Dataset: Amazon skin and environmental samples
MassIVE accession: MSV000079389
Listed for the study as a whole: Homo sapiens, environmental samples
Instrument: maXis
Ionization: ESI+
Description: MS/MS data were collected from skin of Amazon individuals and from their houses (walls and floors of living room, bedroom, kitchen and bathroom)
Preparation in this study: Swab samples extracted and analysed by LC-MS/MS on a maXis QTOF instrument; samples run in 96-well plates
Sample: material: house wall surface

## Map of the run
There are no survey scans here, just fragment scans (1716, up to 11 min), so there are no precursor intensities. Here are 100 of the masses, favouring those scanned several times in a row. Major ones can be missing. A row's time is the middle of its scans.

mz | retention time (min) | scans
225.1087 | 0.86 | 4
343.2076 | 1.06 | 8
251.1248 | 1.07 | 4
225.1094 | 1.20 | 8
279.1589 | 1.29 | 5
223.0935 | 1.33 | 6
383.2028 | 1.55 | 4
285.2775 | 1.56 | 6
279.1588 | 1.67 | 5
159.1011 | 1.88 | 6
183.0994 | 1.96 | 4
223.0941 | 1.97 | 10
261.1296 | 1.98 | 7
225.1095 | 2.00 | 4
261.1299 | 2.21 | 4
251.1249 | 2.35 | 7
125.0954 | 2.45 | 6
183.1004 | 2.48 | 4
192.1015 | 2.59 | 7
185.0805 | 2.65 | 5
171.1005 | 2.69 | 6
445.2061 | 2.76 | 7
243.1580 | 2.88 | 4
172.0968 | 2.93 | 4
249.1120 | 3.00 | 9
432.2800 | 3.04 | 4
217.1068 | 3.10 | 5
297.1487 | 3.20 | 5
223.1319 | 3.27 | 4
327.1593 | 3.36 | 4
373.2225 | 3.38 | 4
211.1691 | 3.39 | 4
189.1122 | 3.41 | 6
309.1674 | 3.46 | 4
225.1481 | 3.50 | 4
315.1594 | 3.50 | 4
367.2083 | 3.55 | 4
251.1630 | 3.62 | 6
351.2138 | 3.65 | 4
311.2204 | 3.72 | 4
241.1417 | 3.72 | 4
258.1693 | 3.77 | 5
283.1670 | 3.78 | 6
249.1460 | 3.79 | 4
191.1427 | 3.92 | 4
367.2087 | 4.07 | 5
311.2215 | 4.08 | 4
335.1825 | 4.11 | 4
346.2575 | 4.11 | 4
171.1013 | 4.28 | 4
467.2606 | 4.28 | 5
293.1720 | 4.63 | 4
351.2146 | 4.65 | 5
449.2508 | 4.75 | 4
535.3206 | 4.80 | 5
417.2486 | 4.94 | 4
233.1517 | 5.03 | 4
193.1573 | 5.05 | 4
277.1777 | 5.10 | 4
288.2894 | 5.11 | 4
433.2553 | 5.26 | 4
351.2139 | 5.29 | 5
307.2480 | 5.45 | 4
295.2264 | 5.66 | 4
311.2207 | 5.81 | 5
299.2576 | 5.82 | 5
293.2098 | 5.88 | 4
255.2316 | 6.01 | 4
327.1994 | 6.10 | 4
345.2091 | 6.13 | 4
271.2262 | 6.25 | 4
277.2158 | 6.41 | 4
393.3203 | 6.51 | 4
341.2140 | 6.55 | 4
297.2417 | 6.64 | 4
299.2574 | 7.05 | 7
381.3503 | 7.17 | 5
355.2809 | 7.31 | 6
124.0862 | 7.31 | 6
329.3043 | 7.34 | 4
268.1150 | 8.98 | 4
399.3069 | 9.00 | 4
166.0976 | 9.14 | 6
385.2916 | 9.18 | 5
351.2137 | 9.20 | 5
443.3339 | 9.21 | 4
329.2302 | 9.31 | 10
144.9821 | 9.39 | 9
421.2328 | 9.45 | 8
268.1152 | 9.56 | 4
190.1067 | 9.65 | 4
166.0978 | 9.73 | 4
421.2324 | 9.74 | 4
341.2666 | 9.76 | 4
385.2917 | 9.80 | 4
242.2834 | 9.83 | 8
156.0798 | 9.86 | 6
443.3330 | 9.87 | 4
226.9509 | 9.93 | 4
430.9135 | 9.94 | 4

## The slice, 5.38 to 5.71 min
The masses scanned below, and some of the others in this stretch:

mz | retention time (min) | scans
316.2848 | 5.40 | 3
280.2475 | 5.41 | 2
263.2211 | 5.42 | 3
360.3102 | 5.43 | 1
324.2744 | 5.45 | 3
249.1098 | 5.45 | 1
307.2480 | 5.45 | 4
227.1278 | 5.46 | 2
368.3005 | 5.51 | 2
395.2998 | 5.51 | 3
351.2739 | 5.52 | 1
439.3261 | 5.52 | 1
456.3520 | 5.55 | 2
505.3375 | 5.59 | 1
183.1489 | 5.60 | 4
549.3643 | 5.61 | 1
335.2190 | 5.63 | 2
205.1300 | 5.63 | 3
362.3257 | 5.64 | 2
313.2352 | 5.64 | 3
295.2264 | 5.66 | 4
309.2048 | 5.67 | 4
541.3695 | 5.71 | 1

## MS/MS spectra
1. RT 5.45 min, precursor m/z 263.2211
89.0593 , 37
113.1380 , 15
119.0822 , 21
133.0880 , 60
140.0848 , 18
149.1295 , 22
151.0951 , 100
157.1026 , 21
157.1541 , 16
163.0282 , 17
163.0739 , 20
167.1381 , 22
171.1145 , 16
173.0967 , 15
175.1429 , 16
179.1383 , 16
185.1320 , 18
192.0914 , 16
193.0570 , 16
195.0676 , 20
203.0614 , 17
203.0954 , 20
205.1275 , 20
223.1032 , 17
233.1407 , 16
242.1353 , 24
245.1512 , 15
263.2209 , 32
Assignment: Ion formula probably C14H31O4+. This scan alone may not settle the call. Much of the strong signal is not assigned to this ion.

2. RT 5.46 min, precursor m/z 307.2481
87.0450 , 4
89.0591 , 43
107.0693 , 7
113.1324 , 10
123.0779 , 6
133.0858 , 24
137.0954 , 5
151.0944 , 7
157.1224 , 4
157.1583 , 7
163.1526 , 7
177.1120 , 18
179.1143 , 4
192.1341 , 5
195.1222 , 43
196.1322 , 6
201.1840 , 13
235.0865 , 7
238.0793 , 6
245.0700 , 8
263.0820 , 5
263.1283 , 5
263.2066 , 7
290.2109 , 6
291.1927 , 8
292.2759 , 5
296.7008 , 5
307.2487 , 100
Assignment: C16H35O5+; most likely C16H34O5 as [M+H]+. No structure assigned. Confidence 0.83. Class: Organooxygen compounds.
Chance of each structure for C16H34O5 [M+H]+: 0.50 CCCCCCCCOCCOCCOCCOCCO; 0.50 other

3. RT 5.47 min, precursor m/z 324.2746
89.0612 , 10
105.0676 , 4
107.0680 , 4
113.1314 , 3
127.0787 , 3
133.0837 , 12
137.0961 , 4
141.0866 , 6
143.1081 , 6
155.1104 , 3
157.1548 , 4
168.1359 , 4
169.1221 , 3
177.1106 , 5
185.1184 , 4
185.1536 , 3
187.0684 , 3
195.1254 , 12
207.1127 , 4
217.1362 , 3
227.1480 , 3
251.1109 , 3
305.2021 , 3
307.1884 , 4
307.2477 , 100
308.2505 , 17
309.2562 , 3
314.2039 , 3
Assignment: Elutes with scan 2, and together they fit one molecule, C16H34O5, as [M+H]+ there and [M+NH4]+ here. So this ion is probably C16H38NO5+.
Chance of each structure for C16H34O5 [M+NH4]+: 0.33 CCCCCCCCOCCOCCOCCOCCO; 0.67 other

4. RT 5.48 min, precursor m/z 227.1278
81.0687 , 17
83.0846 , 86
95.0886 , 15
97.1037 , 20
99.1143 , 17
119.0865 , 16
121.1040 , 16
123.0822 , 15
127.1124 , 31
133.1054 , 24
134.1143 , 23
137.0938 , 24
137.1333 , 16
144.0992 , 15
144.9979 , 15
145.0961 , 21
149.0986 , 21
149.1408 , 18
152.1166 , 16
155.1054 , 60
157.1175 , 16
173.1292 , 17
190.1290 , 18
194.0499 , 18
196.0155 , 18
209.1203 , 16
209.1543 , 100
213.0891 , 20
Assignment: Neutral losses: C6H10O4 to 81.0687. C12H19O4+; most likely C12H18O4 as [M+H]+. No structure assigned. Much of the strong signal is not assigned to this ion.

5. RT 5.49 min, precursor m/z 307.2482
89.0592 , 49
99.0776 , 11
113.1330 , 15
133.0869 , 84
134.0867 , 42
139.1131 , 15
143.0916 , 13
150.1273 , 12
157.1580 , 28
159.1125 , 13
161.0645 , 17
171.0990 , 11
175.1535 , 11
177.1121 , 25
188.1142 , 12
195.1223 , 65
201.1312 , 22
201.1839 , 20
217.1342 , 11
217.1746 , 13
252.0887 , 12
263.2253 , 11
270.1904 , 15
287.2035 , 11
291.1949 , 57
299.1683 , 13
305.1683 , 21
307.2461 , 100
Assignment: C16H35O5+; most likely C16H34O5 as [M+H]+. No structure assigned.

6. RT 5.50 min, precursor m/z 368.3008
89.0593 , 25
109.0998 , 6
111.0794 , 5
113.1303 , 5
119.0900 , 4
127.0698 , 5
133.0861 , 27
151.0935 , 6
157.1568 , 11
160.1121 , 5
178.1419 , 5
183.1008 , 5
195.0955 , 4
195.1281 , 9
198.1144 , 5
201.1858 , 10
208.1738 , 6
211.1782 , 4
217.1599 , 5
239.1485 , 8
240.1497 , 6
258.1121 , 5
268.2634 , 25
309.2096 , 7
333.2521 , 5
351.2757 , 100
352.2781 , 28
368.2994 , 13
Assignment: Ion formula probably C18H42NO6+. Confidence 0.51.

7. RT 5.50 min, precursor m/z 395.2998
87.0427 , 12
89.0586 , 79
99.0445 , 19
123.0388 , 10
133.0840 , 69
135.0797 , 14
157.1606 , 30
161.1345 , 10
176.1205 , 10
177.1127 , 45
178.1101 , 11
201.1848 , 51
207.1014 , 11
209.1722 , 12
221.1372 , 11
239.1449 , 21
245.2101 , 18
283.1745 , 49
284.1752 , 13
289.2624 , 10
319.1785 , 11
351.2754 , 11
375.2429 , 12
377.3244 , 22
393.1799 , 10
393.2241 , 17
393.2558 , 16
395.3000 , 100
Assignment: Ion formula probably C20H43O7+. This scan alone may not settle the call.

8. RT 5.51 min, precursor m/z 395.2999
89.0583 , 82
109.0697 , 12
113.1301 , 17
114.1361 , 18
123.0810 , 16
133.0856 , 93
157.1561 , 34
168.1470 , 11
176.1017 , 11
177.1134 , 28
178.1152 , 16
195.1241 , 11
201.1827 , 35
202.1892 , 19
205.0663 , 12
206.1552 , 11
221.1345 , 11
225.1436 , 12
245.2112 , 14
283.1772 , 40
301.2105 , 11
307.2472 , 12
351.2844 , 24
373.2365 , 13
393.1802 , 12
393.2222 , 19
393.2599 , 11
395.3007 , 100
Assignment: Ion formula probably C20H43O7+. This scan alone may not settle the call.

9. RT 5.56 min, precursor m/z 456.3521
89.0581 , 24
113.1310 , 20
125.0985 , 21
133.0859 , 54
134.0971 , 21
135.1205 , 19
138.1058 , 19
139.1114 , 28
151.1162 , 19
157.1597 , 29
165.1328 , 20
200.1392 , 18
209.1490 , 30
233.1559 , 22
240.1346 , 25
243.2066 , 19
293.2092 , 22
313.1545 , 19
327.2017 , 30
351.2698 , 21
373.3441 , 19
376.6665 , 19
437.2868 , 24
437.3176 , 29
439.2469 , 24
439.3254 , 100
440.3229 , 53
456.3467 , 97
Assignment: Neutral losses: NH3 to 439.3254. Fragments with one fitting formula: 157.1597 C10H21O+, 134.0971 C9H12N+. No confident formula. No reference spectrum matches.

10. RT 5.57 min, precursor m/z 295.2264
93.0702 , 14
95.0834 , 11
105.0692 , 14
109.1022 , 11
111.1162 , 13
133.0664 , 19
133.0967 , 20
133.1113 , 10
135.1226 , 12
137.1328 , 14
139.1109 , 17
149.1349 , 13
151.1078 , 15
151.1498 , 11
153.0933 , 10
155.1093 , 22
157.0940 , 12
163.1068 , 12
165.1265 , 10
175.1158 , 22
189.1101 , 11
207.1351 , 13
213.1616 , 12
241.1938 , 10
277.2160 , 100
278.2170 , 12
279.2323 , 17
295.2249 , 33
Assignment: Neutral losses: H2O to 277.2160, 3 H2O to 241.1938. The ion is C18H31O3+.

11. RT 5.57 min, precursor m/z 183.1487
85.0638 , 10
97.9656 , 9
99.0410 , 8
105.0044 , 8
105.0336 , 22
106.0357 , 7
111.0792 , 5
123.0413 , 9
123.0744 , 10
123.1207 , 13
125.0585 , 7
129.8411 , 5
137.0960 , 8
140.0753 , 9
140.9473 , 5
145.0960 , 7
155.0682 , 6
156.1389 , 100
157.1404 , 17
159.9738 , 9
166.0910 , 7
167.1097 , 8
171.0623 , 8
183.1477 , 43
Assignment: C10H19N2O+; most likely C10H18N2O as [M+H]+. No structure assigned. This scan alone may not settle the call. Confidence 0.79.

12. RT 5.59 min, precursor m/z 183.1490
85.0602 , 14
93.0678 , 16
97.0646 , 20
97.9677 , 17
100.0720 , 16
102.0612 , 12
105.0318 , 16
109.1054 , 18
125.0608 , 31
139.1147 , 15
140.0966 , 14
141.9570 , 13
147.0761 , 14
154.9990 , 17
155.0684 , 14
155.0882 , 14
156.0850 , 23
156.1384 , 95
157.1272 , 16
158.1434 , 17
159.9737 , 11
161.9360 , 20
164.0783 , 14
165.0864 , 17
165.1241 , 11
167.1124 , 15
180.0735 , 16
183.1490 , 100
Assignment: Neutral losses: HCN to 156.1384. Ion formula probably C10H19N2O+. Much of the strong signal is not assigned to this ion.

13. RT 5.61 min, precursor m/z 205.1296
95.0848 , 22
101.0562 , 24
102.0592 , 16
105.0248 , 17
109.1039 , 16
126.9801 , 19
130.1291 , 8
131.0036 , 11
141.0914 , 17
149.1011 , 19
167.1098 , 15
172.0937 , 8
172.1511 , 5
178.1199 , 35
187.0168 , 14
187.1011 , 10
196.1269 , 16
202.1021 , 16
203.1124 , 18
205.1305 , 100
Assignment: Fragments with one fitting formula: 95.0848 C7H11+. No confident formula. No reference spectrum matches.

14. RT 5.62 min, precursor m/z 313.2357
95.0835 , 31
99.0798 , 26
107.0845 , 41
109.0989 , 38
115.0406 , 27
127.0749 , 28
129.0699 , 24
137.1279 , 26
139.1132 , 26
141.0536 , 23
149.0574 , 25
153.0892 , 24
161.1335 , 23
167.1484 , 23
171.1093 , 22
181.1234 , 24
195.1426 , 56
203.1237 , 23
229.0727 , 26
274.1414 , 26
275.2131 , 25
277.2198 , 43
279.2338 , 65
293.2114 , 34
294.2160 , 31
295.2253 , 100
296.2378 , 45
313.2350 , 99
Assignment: Neutral losses: H2O to 295.2253. Ion formula probably C18H33O4+. This scan alone may not settle the call. Much of the strong signal is not assigned to this ion.

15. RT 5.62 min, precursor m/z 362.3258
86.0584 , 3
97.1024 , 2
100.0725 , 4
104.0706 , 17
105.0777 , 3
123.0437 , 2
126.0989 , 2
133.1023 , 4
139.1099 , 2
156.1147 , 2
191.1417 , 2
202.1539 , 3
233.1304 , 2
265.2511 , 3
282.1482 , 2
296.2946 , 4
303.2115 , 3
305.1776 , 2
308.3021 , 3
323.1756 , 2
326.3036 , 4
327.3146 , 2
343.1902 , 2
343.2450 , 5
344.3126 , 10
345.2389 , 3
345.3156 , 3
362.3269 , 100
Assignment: Neutral losses: 2 H2O to 326.3036. Ion formula probably C20H44NO4+. This scan alone may not settle the call.

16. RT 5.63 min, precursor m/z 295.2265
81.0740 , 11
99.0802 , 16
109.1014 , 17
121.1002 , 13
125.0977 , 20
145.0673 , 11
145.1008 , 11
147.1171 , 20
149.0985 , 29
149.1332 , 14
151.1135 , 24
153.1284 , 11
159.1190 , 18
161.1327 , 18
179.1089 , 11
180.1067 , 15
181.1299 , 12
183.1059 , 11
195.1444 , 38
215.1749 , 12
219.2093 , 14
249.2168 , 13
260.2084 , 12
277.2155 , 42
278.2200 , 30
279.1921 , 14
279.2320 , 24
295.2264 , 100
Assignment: Neutral losses: H2O to 277.2155. The ion is C18H31O3+.

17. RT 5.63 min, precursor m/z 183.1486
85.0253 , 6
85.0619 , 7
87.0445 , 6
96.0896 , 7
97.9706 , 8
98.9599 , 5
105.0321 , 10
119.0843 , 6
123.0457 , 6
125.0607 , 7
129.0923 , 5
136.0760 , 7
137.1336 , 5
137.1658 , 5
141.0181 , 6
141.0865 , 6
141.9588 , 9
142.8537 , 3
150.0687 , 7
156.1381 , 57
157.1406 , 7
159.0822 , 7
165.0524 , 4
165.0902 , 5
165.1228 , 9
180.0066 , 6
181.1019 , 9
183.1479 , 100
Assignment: Neutral losses: HCN to 156.1381. Ion formula probably C10H19N2O+. This scan alone may not settle the call.

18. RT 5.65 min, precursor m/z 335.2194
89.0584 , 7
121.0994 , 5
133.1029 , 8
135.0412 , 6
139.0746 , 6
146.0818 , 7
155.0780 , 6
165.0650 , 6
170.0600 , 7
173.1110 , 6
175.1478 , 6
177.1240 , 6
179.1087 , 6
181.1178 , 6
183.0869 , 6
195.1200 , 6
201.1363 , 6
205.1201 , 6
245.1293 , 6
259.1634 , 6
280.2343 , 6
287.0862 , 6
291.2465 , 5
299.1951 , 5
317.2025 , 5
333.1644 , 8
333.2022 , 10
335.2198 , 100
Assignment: Ion formula probably C18H32NaO4+. This scan alone may not settle the call.

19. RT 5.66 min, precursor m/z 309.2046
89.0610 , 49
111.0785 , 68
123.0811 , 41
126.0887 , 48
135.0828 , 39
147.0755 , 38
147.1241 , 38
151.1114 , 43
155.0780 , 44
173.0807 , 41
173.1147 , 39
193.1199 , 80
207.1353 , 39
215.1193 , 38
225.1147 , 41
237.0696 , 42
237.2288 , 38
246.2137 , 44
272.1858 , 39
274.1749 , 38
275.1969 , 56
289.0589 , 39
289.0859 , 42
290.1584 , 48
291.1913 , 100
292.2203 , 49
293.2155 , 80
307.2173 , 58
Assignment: Ion formula probably C18H29O4+. This scan alone may not settle the call. Much of the strong signal is not assigned to this ion.

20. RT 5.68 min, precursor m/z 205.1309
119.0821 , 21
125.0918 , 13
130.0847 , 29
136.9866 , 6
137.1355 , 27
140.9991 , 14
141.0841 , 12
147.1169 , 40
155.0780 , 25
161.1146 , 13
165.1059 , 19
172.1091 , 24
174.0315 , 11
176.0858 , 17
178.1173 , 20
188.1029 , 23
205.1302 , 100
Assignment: Neutral losses: NH3 to 188.1029. Ion formula probably C10H18N2NaO+. This ion alone may not settle the call.

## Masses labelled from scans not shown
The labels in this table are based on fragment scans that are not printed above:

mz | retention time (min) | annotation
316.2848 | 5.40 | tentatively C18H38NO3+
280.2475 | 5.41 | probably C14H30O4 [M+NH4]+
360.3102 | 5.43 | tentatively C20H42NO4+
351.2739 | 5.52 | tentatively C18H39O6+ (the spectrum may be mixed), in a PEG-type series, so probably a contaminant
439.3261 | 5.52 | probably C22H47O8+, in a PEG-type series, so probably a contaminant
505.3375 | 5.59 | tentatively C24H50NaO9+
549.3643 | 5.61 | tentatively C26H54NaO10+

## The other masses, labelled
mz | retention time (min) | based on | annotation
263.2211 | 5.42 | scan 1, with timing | probably [M+H]+ of the molecule that gives 280.2475 (C14H30O4)
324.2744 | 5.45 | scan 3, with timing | probably [M+NH4]+ of the molecule that gives 307.2480 (C16H34O5), in a PEG-type series, so probably a contaminant
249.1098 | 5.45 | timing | probably [M+Na]+ of the molecule that gives 227.1278 (C12H18O4)
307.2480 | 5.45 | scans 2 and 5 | probably C16H34O5 [M+H]+, in a PEG-type series, so probably a contaminant
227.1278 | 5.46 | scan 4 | probably C12H18O4 [M+H]+ (the spectrum may be mixed)
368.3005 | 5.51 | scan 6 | tentatively C18H42NO6+
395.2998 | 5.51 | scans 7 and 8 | tentatively C20H43O7+, in a PEG-type series, so probably a contaminant
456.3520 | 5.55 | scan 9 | unknown
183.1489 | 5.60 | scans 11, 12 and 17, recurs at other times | probably C10H18N2O [M+H]+ (perhaps background, or a peak's tail)
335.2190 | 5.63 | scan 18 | tentatively C18H32NaO4+
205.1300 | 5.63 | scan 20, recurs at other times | tentatively C10H18N2NaO+ (perhaps background, or a peak's tail)
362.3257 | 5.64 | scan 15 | tentatively C20H44NO4+
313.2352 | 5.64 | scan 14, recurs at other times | tentatively C18H33O4+ (the spectrum may be mixed) (perhaps background, or a peak's tail)
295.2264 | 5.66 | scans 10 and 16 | probably C18H31O3+
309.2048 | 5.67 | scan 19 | tentatively C18H29O4+ (the spectrum may be mixed)
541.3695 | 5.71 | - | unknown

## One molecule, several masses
- At 5.41 min, 2 masses probably come from one molecule, C14H30O4: 280.2475 [M+NH4]+ and 263.2211 [M+H]+.
- At 5.45 min, 2 masses probably come from one molecule, C16H34O5, in a PEG-type series, so probably a contaminant: 307.2480 [M+H]+ and 324.2744 [M+NH4]+.
- At 5.46 min, 2 masses probably come from one molecule, C12H18O4: 227.1278 [M+H]+ and 249.1098 [M+Na]+.